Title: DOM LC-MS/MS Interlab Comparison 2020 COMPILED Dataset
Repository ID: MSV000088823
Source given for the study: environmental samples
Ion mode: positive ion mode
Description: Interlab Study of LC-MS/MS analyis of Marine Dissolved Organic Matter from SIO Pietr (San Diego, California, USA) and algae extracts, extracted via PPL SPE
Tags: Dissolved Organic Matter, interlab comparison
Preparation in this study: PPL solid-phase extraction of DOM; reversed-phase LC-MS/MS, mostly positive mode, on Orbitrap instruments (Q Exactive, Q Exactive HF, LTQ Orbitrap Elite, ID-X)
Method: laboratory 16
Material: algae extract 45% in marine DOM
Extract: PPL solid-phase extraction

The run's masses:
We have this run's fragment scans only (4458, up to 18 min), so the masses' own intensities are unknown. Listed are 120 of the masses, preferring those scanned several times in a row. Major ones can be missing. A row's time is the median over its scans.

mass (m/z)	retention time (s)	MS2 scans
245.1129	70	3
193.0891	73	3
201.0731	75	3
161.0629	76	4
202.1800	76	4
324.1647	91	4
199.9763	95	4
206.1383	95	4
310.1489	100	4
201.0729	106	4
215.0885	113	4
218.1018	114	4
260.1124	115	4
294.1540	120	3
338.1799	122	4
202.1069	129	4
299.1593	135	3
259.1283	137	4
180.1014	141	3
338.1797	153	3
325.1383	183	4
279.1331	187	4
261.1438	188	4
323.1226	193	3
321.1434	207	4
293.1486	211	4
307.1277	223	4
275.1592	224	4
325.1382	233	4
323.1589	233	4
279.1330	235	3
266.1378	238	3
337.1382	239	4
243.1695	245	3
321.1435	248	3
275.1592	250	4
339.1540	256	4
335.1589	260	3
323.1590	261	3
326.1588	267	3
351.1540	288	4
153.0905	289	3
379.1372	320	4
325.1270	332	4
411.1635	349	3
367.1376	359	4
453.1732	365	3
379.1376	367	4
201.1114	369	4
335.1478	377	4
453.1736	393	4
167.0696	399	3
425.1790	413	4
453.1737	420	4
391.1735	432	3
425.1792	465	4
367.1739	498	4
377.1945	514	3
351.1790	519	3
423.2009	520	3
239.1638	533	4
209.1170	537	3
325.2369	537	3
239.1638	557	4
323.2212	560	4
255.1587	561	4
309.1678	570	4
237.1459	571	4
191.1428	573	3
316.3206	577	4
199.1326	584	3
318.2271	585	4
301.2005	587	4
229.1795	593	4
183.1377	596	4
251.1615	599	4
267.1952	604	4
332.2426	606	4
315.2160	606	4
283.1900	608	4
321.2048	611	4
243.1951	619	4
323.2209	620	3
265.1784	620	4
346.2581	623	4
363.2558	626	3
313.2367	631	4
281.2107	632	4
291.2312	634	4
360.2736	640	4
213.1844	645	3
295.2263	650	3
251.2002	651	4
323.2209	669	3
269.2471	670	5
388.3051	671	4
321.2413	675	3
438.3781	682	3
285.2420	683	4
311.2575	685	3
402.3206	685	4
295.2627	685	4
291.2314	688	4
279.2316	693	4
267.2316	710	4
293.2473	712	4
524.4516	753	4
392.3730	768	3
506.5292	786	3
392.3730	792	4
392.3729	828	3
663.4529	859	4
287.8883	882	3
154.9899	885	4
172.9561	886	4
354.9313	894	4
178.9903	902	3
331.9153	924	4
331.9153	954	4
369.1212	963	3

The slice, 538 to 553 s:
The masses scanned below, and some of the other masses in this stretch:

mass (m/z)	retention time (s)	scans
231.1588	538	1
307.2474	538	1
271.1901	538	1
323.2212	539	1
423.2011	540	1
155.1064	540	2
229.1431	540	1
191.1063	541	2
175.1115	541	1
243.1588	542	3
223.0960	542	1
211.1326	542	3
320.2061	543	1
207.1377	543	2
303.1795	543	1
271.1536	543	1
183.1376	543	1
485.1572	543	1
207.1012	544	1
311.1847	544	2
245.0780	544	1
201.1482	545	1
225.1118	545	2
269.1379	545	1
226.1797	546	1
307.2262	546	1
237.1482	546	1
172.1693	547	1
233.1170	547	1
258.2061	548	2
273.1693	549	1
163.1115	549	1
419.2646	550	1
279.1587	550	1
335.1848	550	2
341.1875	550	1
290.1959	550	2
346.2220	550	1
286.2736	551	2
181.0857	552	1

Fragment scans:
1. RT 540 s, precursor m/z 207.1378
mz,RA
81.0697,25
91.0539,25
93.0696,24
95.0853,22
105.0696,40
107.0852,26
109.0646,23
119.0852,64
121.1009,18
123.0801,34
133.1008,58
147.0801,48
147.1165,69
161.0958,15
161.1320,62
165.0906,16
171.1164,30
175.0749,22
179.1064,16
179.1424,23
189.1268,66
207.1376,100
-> The ion is C13H19O2+.
Peak assignments:
  81.0697 = C6H9+
  91.0539 = C7H7+
  93.0696 = C7H9+
  95.0853 = C7H11+
  105.0696 = C8H9+
  107.0852 = C8H11+
  109.0646 = C7H9O+ (loss of C6H10O)
  119.0852 = C9H11+ (loss of C4H8O2)
  121.1009 = C9H13+ (loss of C4H6O2)
  123.0801 = C8H11O+ (loss of C5H8O)
  133.1008 = C10H13+ (loss of C3H6O2)
  147.0801 = C10H11O+ (loss of C3H8O)
  147.1165 = C11H15+ (loss of C2H4O2)
  161.0958 = C11H13O+ (loss of C2H6O)
  161.1320 = C12H17+ (loss of CH2O2)
  165.0906 = C10H13O2+ (loss of C3H6)
  171.1164 = C13H15+ (loss of 2 H2O)
  179.1064 = C11H15O2+ (loss of C2H4)
  179.1424 = C12H19O+ (loss of CO)
  189.1268 = C13H17O+ (loss of H2O)
  207.1376 = precursor

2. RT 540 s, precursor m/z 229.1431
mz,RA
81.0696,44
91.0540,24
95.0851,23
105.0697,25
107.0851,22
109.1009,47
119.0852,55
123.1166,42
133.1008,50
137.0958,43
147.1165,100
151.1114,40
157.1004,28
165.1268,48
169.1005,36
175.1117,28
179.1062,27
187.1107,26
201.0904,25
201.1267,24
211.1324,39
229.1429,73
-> The ion is C12H21O4+.
Peak assignments:
  81.0696 = C6H9+
  91.0540 = C7H7+
  95.0851 = C7H11+
  105.0697 = C8H9+
  107.0851 = C8H11+
  109.1009 = C8H13+
  119.0852 = C9H11+
  123.1166 = C9H15+
  133.1008 = C10H13+
  137.0958 = C9H13O+ (loss of C3H8O3)
  147.1165 = C11H15+
  151.1114 = C10H15O+ (loss of C2H6O3)
  157.1004 = C12H13+
  165.1268 = C11H17O+ (loss of CH2O2 + H2O)
  175.1117 = C12H15O+ (loss of 3 H2O)
  179.1062 = C11H15O2+
  211.1324 = C12H19O3+ (loss of H2O)
  229.1429 = precursor

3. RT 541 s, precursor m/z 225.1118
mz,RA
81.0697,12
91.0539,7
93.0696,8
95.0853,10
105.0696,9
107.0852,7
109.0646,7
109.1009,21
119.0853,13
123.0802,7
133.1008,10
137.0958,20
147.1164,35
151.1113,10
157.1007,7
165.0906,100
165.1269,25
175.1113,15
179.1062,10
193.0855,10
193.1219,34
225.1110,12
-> The ion is C12H17O4+.
Peak assignments:
  81.0697 = C6H9+
  91.0539 = C7H7+
  93.0696 = C7H9+
  95.0853 = C7H11+
  105.0696 = C8H9+
  107.0852 = C8H11+
  109.0646 = C7H9O+
  109.1009 = C8H13+
  119.0853 = C9H11+
  123.0802 = C8H11O+
  133.1008 = C10H13+ (loss of C2H4O4)
  137.0958 = C9H13O+ (loss of C3H4O3)
  147.1164 = C11H15+ (loss of CH2O4)
  151.1113 = C10H15O+ (loss of C2H2O3)
  165.0906 = C10H13O2+ (loss of C2H4O2)
  179.1062 = C11H15O2+ (loss of CH2O2)
  193.0855 = C11H13O3+ (loss of CH4O)
  225.1110 = precursor

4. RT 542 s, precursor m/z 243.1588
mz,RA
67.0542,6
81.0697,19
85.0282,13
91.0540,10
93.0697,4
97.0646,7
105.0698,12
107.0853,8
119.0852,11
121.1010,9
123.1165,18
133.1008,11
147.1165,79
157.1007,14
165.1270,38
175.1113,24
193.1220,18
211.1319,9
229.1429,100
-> The ion is C13H23O4+.
Peak assignments:
  67.0542 = C5H7+
  81.0697 = C6H9+
  85.0282 = C4H5O2+
  91.0540 = C7H7+
  93.0697 = C7H9+
  97.0646 = C6H9O+
  105.0698 = C8H9+
  107.0853 = C8H11+
  119.0852 = C9H11+
  121.1010 = C9H13+
  123.1165 = C9H15+
  133.1008 = C10H13+
  147.1165 = C11H15+
  157.1007 = C12H13+
  165.1270 = C11H17O+ (loss of C2H6O3)
  175.1113 = C12H15O+
  193.1220 = C12H17O2+
  211.1319 = C12H19O3+ (loss of CH4O)
  229.1429 = C12H21O4+ (loss of CH2)

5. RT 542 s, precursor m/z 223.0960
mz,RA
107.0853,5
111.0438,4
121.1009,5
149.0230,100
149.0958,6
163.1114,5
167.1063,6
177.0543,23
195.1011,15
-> The ion is C12H15O4+.
Peak assignments:
  107.0853 = C8H11+
  111.0438 = C6H7O2+
  121.1009 = C9H13+
  149.0230 = C8H5O3+ (loss of C4H10O)
  149.0958 = C10H13O+ (loss of C2H2O3)
  167.1063 = C10H15O2+ (loss of C2O2)
  177.0543 = C10H9O3+ (loss of C2H6O)
  195.1011 = C11H15O3+ (loss of CO)

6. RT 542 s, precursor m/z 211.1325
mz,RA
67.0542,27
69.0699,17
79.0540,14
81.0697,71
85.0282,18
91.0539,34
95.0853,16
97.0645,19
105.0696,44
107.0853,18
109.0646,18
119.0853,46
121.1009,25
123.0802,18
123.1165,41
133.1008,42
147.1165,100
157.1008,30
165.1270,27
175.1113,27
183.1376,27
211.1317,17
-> The ion is C12H19O3+.
Peak assignments:
  67.0542 = C5H7+
  69.0699 = C5H9+
  79.0540 = C6H7+
  81.0697 = C6H9+
  85.0282 = C4H5O2+
  91.0539 = C7H7+
  95.0853 = C7H11+
  97.0645 = C6H9O+
  105.0696 = C8H9+
  107.0853 = C8H11+
  109.0646 = C7H9O+
  119.0853 = C9H11+ (loss of C3H8O3)
  121.1009 = C9H13+ (loss of C3H6O3)
  123.0802 = C8H11O+ (loss of C4H8O2)
  123.1165 = C9H15+ (loss of C3H4O3)
  133.1008 = C10H13+ (loss of C2H6O3)
  147.1165 = C11H15+ (loss of CH2O2 + H2O)
  157.1008 = C12H13+ (loss of 3 H2O)
  165.1270 = C11H17O+ (loss of CH2O2)
  175.1113 = C12H15O+ (loss of 2 H2O)
  183.1376 = C11H19O2+ (loss of CO)
  211.1317 = precursor

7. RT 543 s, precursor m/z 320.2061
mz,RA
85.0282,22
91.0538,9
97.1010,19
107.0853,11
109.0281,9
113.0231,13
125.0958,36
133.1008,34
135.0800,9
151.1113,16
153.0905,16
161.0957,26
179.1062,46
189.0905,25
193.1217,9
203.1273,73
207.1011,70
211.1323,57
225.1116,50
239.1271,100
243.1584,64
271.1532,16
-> C15H30NO6+; most likely C15H26O6 as [M+NH4]+. No structure assigned.
Peak assignments:
  85.0282 = C4H5O2+
  91.0538 = C7H7+
  97.1010 = C7H13+
  107.0853 = C8H11+
  109.0281 = C6H5O2+
  113.0231 = C5H5O3+
  125.0958 = C8H13O+
  133.1008 = C10H13+
  135.0800 = C9H11O+
  151.1113 = C10H15O+
  153.0905 = C9H13O2+
  161.0957 = C11H13O+
  189.0905 = C12H13O2+
  193.1217 = C12H17O2+
  203.1273 = C10H19O4+
  207.1011 = C12H15O3+
  211.1323 = C12H19O3+
  225.1116 = C12H17O4+
  239.1271 = C13H19O4+
  243.1584 = C13H23O4+ (loss of C2H7NO2)
  271.1532 = C14H23O5+

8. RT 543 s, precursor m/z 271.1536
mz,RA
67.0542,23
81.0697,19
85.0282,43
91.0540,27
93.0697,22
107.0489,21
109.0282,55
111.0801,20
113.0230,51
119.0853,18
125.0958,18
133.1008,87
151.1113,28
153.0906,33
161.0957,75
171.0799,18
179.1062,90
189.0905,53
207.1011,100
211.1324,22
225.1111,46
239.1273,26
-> The ion is C14H23O5+.
Peak assignments:
  67.0542 = C5H7+
  81.0697 = C6H9+
  85.0282 = C4H5O2+
  91.0540 = C7H7+
  93.0697 = C7H9+
  107.0489 = C7H7O+
  109.0282 = C6H5O2+
  111.0801 = C7H11O+
  113.0230 = C5H5O3+
  119.0853 = C9H11+
  125.0958 = C8H13O+
  133.1008 = C10H13+
  151.1113 = C10H15O+
  153.0906 = C9H13O2+
  161.0957 = C11H13O+
  171.0799 = C12H11O+
  179.1062 = C11H15O2+ (loss of C3H8O3)
  189.0905 = C12H13O2+
  207.1011 = C12H15O3+
  211.1324 = C12H19O3+ (loss of C2H4O2)
  225.1111 = C12H17O4+ (loss of C2H6O)
  239.1273 = C13H19O4+ (loss of CH4O)

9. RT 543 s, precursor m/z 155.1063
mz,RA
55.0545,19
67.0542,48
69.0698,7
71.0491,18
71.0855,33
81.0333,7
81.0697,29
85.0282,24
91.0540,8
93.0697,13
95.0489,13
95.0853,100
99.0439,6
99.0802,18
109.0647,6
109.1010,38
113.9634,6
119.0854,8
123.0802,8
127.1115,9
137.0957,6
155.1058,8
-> The ion is C9H15O2+.
Peak assignments:
  55.0545 = C4H7+
  67.0542 = C5H7+ (loss of C4H8O2)
  69.0698 = C5H9+ (loss of C4H6O2)
  71.0491 = C4H7O+ (loss of C5H8O)
  71.0855 = C5H11+ (loss of C4H4O2)
  81.0333 = C5H5O+ (loss of C4H10O)
  81.0697 = C6H9+ (loss of C3H6O2)
  85.0282 = C4H5O2+ (loss of C5H10)
  91.0540 = C7H7+
  93.0697 = C7H9+ (loss of C2H6O2)
  95.0489 = C6H7O+ (loss of C3H8O)
  95.0853 = C7H11+ (loss of C2H4O2)
  99.0439 = C5H7O2+ (loss of C4H8)
  99.0802 = C6H11O+ (loss of C3H4O)
  109.0647 = C7H9O+ (loss of C2H6O)
  109.1010 = C8H13+ (loss of CH2O2)
  119.0854 = C9H11+ (loss of 2 H2O)
  123.0802 = C8H11O+ (loss of CH4O)
  127.1115 = C8H15O+ (loss of CO)
  137.0957 = C9H13O+ (loss of H2O)
  155.1058 = precursor
Ranked candidates:
  5-pentyl-3H-furan-2-one, CCCCCC1=CCC(=O)O1 as [M+H]+: 0.10
  4-oxononanoic acid, CCCCCC(=O)CCC(=O)O as [M+H-H2O]+: 0.06
  not listed: 0.84

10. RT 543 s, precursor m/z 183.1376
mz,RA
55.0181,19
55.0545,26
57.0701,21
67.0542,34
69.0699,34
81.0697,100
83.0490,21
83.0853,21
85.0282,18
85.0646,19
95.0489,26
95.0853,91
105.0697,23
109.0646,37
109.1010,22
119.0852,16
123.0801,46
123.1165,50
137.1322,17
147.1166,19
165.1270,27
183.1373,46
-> The ion is C11H19O2+.
Peak assignments:
  55.0181 = C3H3O+
  55.0545 = C4H7+
  57.0701 = C4H9+
  67.0542 = C5H7+
  69.0699 = C5H9+
  81.0697 = C6H9+
  83.0490 = C5H7O+
  83.0853 = C6H11+
  85.0282 = C4H5O2+ (loss of C7H14)
  85.0646 = C5H9O+ (loss of C6H10O)
  95.0489 = C6H7O+ (loss of C5H12O)
  95.0853 = C7H11+ (loss of C4H8O2)
  105.0697 = C8H9+
  109.0646 = C7H9O+ (loss of C4H10O)
  109.1010 = C8H13+ (loss of C3H6O2)
  119.0852 = C9H11+
  123.0801 = C8H11O+ (loss of C3H8O)
  123.1165 = C9H15+ (loss of C2H4O2)
  137.1322 = C10H17+ (loss of CH2O2)
  147.1166 = C11H15+ (loss of 2 H2O)
  165.1270 = C11H17O+ (loss of H2O)
  183.1373 = precursor

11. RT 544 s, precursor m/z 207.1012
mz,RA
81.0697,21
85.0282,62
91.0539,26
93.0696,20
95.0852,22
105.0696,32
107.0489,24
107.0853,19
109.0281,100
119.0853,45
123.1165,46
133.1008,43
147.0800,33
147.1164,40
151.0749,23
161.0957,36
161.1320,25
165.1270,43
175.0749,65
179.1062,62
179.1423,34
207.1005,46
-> The ion is C12H15O3+.
Peak assignments:
  81.0697 = C6H9+
  85.0282 = C4H5O2+
  91.0539 = C7H7+
  93.0696 = C7H9+
  95.0852 = C7H11+
  105.0696 = C8H9+
  107.0489 = C7H7O+
  107.0853 = C8H11+
  109.0281 = C6H5O2+ (loss of C6H10O)
  119.0853 = C9H11+ (loss of C3H4O3)
  123.1165 = C9H15+ (loss of C3O3)
  133.1008 = C10H13+ (loss of C2H2O3)
  147.0800 = C10H11O+ (loss of C2H4O2)
  151.0749 = C9H11O2+ (loss of C3H4O)
  161.0957 = C11H13O+ (loss of CH2O2)
  175.0749 = C11H11O2+ (loss of CH4O)
  179.1062 = C11H15O2+ (loss of CO)
  207.1005 = precursor

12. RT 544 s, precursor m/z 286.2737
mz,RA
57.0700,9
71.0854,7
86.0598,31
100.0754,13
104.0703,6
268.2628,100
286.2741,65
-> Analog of 3-hydroxyoctadecanoyl amylamine (CCCCCCCCCCCCCCCC(O)CC(=O)NCCCCC); mass difference -84.0939, -C6H12. That gives C17H35NO2 ([M+H]+). The scaffold is a hypothesis.
Peak assignments:
  57.0700 = C4H9+
  71.0854 = C5H11+
  86.0598 = C4H8NO+
  100.0754 = C5H10NO+
  268.2628 = C17H34NO+ (loss of H2O)
  286.2741 = precursor

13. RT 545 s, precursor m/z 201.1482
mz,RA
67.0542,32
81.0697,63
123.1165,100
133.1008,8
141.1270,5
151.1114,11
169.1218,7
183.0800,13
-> C11H21O3+; most likely C11H20O3 as [M+H]+. No structure assigned.
Peak assignments:
  67.0542 = C5H7+
  81.0697 = C6H9+
  123.1165 = C9H15+ (loss of C2H6O3)
  133.1008 = C10H13+
  141.1270 = C9H17O+ (loss of C2H4O2)
  151.1114 = C10H15O+
  169.1218 = C10H17O2+ (loss of CH4O)

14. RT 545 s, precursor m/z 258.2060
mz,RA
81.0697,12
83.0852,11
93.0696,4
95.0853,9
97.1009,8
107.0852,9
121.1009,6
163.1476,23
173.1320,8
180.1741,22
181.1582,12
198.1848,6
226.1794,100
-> The ion is C14H28NO3+. Likely class: Fatty Acyls.
Peak assignments:
  81.0697 = C6H9+
  83.0852 = C6H11+
  93.0696 = C7H9+
  95.0853 = C7H11+
  97.1009 = C7H13+
  107.0852 = C8H11+
  121.1009 = C9H13+
  163.1476 = C12H19+
  173.1320 = C13H17+
  180.1741 = C12H22N+ (loss of C2H6O3)
  181.1582 = C12H21O+ (loss of C2H7NO2)
  198.1848 = C12H24NO+ (loss of C2H4O2)
  226.1794 = C13H24NO2+ (loss of CH4O)

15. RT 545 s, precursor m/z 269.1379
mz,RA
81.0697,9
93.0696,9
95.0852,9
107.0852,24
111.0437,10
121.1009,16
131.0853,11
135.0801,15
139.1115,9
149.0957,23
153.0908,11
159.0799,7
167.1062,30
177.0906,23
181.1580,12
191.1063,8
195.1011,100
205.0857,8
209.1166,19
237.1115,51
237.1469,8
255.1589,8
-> C14H21O5+; most likely C14H20O5 as [M+H]+. No structure assigned.
Peak assignments:
  81.0697 = C6H9+
  93.0696 = C7H9+
  95.0852 = C7H11+
  107.0852 = C8H11+
  111.0437 = C6H7O2+
  121.1009 = C9H13+
  131.0853 = C10H11+
  135.0801 = C9H11O+
  139.1115 = C9H15O+
  149.0957 = C10H13O+
  153.0908 = C9H13O2+
  159.0799 = C11H11O+
  167.1062 = C10H15O2+
  177.0906 = C11H13O2+ (loss of C3H8O3)
  181.1580 = C12H21O+ (loss of C2O4)
  191.1063 = C12H15O2+ (loss of C2H6O3)
  195.1011 = C11H15O3+ (loss of C3H6O2)
  205.0857 = C12H13O3+
  209.1166 = C12H17O3+ (loss of C2H4O2)
  237.1115 = C13H17O4+ (loss of CH4O)

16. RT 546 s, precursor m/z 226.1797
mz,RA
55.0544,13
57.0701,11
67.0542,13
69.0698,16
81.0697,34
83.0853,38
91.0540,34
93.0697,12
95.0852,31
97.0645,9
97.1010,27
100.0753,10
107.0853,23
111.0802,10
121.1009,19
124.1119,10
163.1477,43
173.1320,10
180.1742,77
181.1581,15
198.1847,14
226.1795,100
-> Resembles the [M+H-H2O]+ spectrum of FA 13:1;O2 (m/z 227.1642); the precursor differs by +HN -O. That gives C13H24NO2+. Reads as O replaced by NH (such as acid to amide). The scaffold is a hypothesis.
Peak assignments:
  55.0544 = C4H7+
  57.0701 = C4H9+
  67.0542 = C5H7+
  69.0698 = C5H9+
  81.0697 = C6H9+
  83.0853 = C6H11+
  93.0697 = C7H9+
  95.0852 = C7H11+
  97.0645 = C6H9O+
  97.1010 = C7H13+
  100.0753 = C5H10NO+
  107.0853 = C8H11+
  111.0802 = C7H11O+
  121.1009 = C9H13+
  124.1119 = C8H14N+
  163.1477 = C12H19+ (loss of CH5NO2)
  180.1742 = C12H22N+ (loss of CH2O2)
  181.1581 = C12H21O+ (loss of CH3NO)
  226.1795 = precursor

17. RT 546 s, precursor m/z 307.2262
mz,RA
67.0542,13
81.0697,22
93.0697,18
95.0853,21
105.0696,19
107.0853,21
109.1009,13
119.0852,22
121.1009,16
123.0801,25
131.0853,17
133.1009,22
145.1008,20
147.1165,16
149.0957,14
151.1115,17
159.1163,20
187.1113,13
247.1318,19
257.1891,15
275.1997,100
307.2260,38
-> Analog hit: FA 18:2;O3 | [M+H-2H2O]+ | delta +14.0157 | +CH2. Ion formula C19H31O3+. Suggests one more CH2 (methylated form or homolog). Treat the relationship as a lead only.
Peak assignments:
  67.0542 = C5H7+
  81.0697 = C6H9+
  93.0697 = C7H9+
  95.0853 = C7H11+
  105.0696 = C8H9+
  107.0853 = C8H11+
  109.1009 = C8H13+
  119.0852 = C9H11+
  121.1009 = C9H13+
  123.0801 = C8H11O+
  131.0853 = C10H11+
  133.1009 = C10H13+
  145.1008 = C11H13+
  147.1165 = C11H15+
  149.0957 = C10H13O+
  151.1115 = C10H15O+
  159.1163 = C12H15+
  257.1891 = C18H25O+
  275.1997 = C18H27O2+ (loss of CH4O)
  307.2260 = precursor

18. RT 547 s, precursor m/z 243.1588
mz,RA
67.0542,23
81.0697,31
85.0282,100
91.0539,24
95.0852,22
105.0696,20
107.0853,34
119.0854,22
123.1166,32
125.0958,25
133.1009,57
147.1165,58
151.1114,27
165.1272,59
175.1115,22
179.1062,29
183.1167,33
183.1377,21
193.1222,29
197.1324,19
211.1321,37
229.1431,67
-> C13H23O4+; most likely C13H22O4 as [M+H]+. No structure assigned.
Peak assignments:
  67.0542 = C5H7+
  81.0697 = C6H9+
  85.0282 = C4H5O2+
  91.0539 = C7H7+
  95.0852 = C7H11+
  105.0696 = C8H9+
  107.0853 = C8H11+
  119.0854 = C9H11+
  123.1166 = C9H15+
  125.0958 = C8H13O+
  133.1009 = C10H13+
  147.1165 = C11H15+
  151.1114 = C10H15O+ (loss of C3H8O3)
  165.1272 = C11H17O+ (loss of C2H6O3)
  175.1115 = C12H15O+
  179.1062 = C11H15O2+
  183.1377 = C11H19O2+ (loss of C2H4O2)
  193.1222 = C12H17O2+
  211.1321 = C12H19O3+ (loss of CH4O)
  229.1431 = C12H21O4+ (loss of CH2)

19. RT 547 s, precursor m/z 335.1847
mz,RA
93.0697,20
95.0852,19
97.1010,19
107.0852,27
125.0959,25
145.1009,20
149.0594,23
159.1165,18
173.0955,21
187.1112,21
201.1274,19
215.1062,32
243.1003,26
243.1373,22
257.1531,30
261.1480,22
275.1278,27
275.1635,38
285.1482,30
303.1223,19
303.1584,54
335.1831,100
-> The ion is C19H27O5+.
Peak assignments:
  93.0697 = C7H9+
  95.0852 = C7H11+
  97.1010 = C7H13+
  107.0852 = C8H11+
  125.0959 = C8H13O+
  145.1009 = C11H13+
  149.0594 = C9H9O2+
  159.1165 = C12H15+
  173.0955 = C12H13O+
  187.1112 = C13H15O+
  201.1274 = C14H17O+
  215.1062 = C14H15O2+
  243.1373 = C16H19O2+ (loss of C3H8O3)
  257.1531 = C17H21O2+ (loss of C2H6O3)
  261.1480 = C16H21O3+ (loss of C3H6O2)
  275.1278 = C16H19O4+ (loss of C3H8O)
  275.1635 = C17H23O3+ (loss of C2H4O2)
  285.1482 = C18H21O3+
  303.1584 = C18H23O4+ (loss of CH4O)
  335.1831 = precursor

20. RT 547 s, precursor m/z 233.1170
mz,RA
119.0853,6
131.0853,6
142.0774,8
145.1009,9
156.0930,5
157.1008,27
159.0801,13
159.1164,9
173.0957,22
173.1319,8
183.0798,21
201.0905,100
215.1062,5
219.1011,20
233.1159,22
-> The ion is C14H17O3+.
Peak assignments:
  119.0853 = C9H11+
  131.0853 = C10H11+
  145.1009 = C11H13+ (loss of C3H4O3)
  157.1008 = C12H13+ (loss of C2H4O3)
  159.0801 = C11H11O+ (loss of C3H6O2)
  159.1164 = C12H15+ (loss of C2H2O3)
  173.0957 = C12H13O+ (loss of C2H4O2)
  183.0798 = C13H11O+
  201.0905 = C13H13O2+ (loss of CH4O)
  215.1062 = C14H15O2+ (loss of H2O)
  219.1011 = C13H15O3+ (loss of CH2)
  233.1159 = precursor

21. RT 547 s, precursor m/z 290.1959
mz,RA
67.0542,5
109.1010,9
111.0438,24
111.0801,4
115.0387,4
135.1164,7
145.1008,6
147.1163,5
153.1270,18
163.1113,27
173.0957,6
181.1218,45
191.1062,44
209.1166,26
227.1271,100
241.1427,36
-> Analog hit: 4-Oxododecanedioic acid | O=C(O)CCCCCCCC(=O)CCC(=O)O | [M+NH4]+ | delta +28.0313 | +C2H4. Ion C14H28NO5+, neutral C14H24O5. Treat the relationship as a lead only.
Peak assignments:
  109.1010 = C8H13+
  111.0438 = C6H7O2+
  111.0801 = C7H11O+
  135.1164 = C10H15+
  145.1008 = C11H13+
  147.1163 = C11H15+
  153.1270 = C10H17O+
  163.1113 = C11H15O+
  173.0957 = C12H13O+
  181.1218 = C11H17O2+
  191.1062 = C12H15O2+
  209.1166 = C12H17O3+
  227.1271 = C12H19O4+

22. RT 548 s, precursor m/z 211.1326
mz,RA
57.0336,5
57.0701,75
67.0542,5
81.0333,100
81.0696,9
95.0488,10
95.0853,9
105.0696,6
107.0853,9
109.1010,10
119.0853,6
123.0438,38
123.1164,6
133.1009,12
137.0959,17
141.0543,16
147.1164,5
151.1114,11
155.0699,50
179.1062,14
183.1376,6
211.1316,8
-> The ion is C12H19O3+.
Peak assignments:
  57.0336 = C3H5O+
  57.0701 = C4H9+
  67.0542 = C5H7+
  81.0333 = C5H5O+
  81.0696 = C6H9+
  95.0488 = C6H7O+
  95.0853 = C7H11+
  105.0696 = C8H9+
  107.0853 = C8H11+
  109.1010 = C8H13+
  119.0853 = C9H11+ (loss of C3H8O3)
  123.0438 = C7H7O2+ (loss of C5H12O)
  123.1164 = C9H15+ (loss of C3H4O3)
  133.1009 = C10H13+ (loss of C2H6O3)
  137.0959 = C9H13O+ (loss of C3H6O2)
  141.0543 = C7H9O3+ (loss of C5H10)
  147.1164 = C11H15+ (loss of CH2O2 + H2O)
  151.1114 = C10H15O+ (loss of C2H4O2)
  155.0699 = C8H11O3+ (loss of C4H8)
  179.1062 = C11H15O2+ (loss of CH4O)
  183.1376 = C11H19O2+ (loss of CO)
  211.1316 = precursor

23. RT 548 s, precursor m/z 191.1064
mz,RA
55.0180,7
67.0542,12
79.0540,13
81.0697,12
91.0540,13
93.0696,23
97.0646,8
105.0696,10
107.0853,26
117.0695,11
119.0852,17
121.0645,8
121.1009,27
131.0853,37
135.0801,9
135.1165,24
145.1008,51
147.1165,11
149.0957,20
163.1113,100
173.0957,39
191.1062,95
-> The ion is C12H15O2+.
Peak assignments:
  55.0180 = C3H3O+
  67.0542 = C5H7+
  79.0540 = C6H7+
  81.0697 = C6H9+
  91.0540 = C7H7+
  93.0696 = C7H9+ (loss of C5H6O2)
  97.0646 = C6H9O+ (loss of C6H6O)
  105.0696 = C8H9+ (loss of C4H6O2)
  107.0853 = C8H11+ (loss of C4H4O2)
  117.0695 = C9H9+ (loss of C3H6O2)
  119.0852 = C9H11+ (loss of C3H4O2)
  121.0645 = C8H9O+ (loss of C4H6O)
  121.1009 = C9H13+ (loss of C3H2O2)
  131.0853 = C10H11+ (loss of C2H4O2)
  135.0801 = C9H11O+ (loss of C3H4O)
  135.1165 = C10H15+ (loss of C2O2)
  145.1008 = C11H13+ (loss of CH2O2)
  147.1165 = C11H15+ (loss of CO2)
  149.0957 = C10H13O+ (loss of C2H2O)
  163.1113 = C11H15O+ (loss of CO)
  173.0957 = C12H13O+ (loss of H2O)
  191.1062 = precursor

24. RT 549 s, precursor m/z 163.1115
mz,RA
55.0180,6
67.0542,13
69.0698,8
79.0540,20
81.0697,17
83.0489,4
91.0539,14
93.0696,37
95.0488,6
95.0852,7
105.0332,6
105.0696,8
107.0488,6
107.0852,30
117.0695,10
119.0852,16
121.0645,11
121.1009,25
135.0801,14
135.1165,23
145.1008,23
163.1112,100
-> Level 3: related to the [M+H-2H2O]+ ion of Dihydrojasmonic Acid, CCCCCC1C(=O)CCC1CC(=O)O, with -CH2 (-14.0157 Da). Ion formula C11H15O+.
Peak assignments:
  55.0180 = C3H3O+
  67.0542 = C5H7+ (loss of C6H8O)
  69.0698 = C5H9+ (loss of C6H6O)
  79.0540 = C6H7+ (loss of C5H8O)
  81.0697 = C6H9+ (loss of C5H6O)
  83.0489 = C5H7O+ (loss of C6H8)
  91.0539 = C7H7+ (loss of C4H8O)
  93.0696 = C7H9+ (loss of C4H6O)
  95.0488 = C6H7O+ (loss of C5H8)
  95.0852 = C7H11+ (loss of C4H4O)
  105.0696 = C8H9+ (loss of C3H6O)
  107.0488 = C7H7O+ (loss of C4H8)
  107.0852 = C8H11+ (loss of C3H4O)
  117.0695 = C9H9+ (loss of C2H6O)
  119.0852 = C9H11+ (loss of C2H4O)
  121.0645 = C8H9O+ (loss of C3H6)
  121.1009 = C9H13+ (loss of C2H2O)
  135.0801 = C9H11O+ (loss of C2H4)
  135.1165 = C10H15+ (loss of CO)
  145.1008 = C11H13+ (loss of H2O)
  163.1112 = precursor

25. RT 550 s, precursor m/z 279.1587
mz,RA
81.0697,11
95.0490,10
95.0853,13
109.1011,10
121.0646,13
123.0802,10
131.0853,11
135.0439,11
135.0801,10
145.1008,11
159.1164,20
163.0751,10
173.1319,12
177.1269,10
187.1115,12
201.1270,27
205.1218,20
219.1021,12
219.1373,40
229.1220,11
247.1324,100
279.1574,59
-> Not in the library, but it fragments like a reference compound (CC(C(=O)O)=C1CCC2(C)CCC(=O)C(C)C2C1=O) offset by +14.0157 = +CH2. Formula C16H22O4, [M+H]+. The link is tentative.
Peak assignments:
  81.0697 = C6H9+
  95.0853 = C7H11+
  109.1011 = C8H13+
  121.0646 = C8H9O+
  123.0802 = C8H11O+
  131.0853 = C10H11+
  135.0801 = C9H11O+
  145.1008 = C11H13+
  159.1164 = C12H15+
  173.1319 = C13H17+
  177.1269 = C12H17O+
  187.1115 = C13H15O+ (loss of C3H8O3)
  201.1270 = C14H17O+ (loss of C2H6O3)
  205.1218 = C13H17O2+ (loss of C3H6O2)
  219.1373 = C14H19O2+ (loss of C2H4O2)
  229.1220 = C15H17O2+
  247.1324 = C15H19O3+ (loss of CH4O)
  279.1574 = precursor

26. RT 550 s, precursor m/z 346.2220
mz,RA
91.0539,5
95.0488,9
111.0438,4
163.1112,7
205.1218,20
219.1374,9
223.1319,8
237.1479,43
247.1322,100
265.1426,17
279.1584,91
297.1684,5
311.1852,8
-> C17H32NO6+; most likely C17H28O6 as [M+NH4]+. No structure assigned.
Peak assignments:
  91.0539 = C7H7+
  95.0488 = C6H7O+
  111.0438 = C6H7O2+
  163.1112 = C11H15O+
  219.1374 = C14H19O2+
  237.1479 = C14H21O3+
  247.1322 = C15H19O3+
  265.1426 = C15H21O4+
  279.1584 = C16H23O4+
  297.1684 = C16H25O5+
  311.1852 = C17H27O5+ (loss of H2O + NH3)

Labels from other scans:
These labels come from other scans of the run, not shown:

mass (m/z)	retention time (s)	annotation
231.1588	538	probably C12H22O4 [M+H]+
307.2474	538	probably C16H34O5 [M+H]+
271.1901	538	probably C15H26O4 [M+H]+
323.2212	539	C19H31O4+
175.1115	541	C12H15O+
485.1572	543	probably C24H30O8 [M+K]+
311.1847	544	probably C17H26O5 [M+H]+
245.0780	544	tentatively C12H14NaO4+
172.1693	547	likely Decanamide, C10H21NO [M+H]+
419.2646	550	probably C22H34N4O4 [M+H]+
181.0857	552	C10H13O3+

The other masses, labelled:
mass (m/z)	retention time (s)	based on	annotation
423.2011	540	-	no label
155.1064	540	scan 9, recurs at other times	C9H15O2+ (perhaps background, or a peak's tail)
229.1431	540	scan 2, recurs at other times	C12H21O4+ (perhaps background, or a peak's tail)
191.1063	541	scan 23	C12H15O2+
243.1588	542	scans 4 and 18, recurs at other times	probably C13H22O4 [M+H]+ (perhaps background, or a peak's tail)
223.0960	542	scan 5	C12H15O4+
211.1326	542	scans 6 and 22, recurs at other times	C12H19O3+ (perhaps background, or a peak's tail)
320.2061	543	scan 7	probably C15H26O6 [M+NH4]+
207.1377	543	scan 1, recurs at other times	C13H19O2+ (perhaps background, or a peak's tail)
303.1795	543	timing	probably [M+H]+ of the molecule that gives 320.2061 (C15H26O6)
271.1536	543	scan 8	C14H23O5+
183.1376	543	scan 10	C11H19O2+
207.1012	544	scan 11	C12H15O3+
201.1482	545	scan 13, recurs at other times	probably C11H20O3 [M+H]+ (perhaps background, or a peak's tail)
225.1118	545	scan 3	C12H17O4+
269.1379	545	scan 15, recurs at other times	probably C14H20O5 [M+H]+ (perhaps background, or a peak's tail)
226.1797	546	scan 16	C13H24NO2+
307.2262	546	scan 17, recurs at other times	C19H31O3+ (perhaps background, or a peak's tail)
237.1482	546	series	probably an ethoxylated polymer, in a series with steps of C2H4O
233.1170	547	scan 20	C14H17O3+
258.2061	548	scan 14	C14H28NO3+
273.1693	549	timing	probably [M+H]+ of the molecule that gives 290.1959 (C14H24O5)
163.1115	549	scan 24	C11H15O+
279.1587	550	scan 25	probably C16H22O4 [M+H]+
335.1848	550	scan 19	C19H27O5+
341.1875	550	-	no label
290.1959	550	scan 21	probably C14H24O5 [M+NH4]+
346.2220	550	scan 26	probably C17H28O6 [M+NH4]+
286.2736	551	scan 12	probably C17H35NO2 [M+H]+

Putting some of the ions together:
- At 543 s, 2 masses probably come from one molecule, C15H26O6: 320.2061 [M+NH4]+ and 303.1795 [M+H]+.
- At 550 s, 2 masses probably come from one molecule, C14H24O5: 290.1959 [M+NH4]+ and 273.1693 [M+H]+.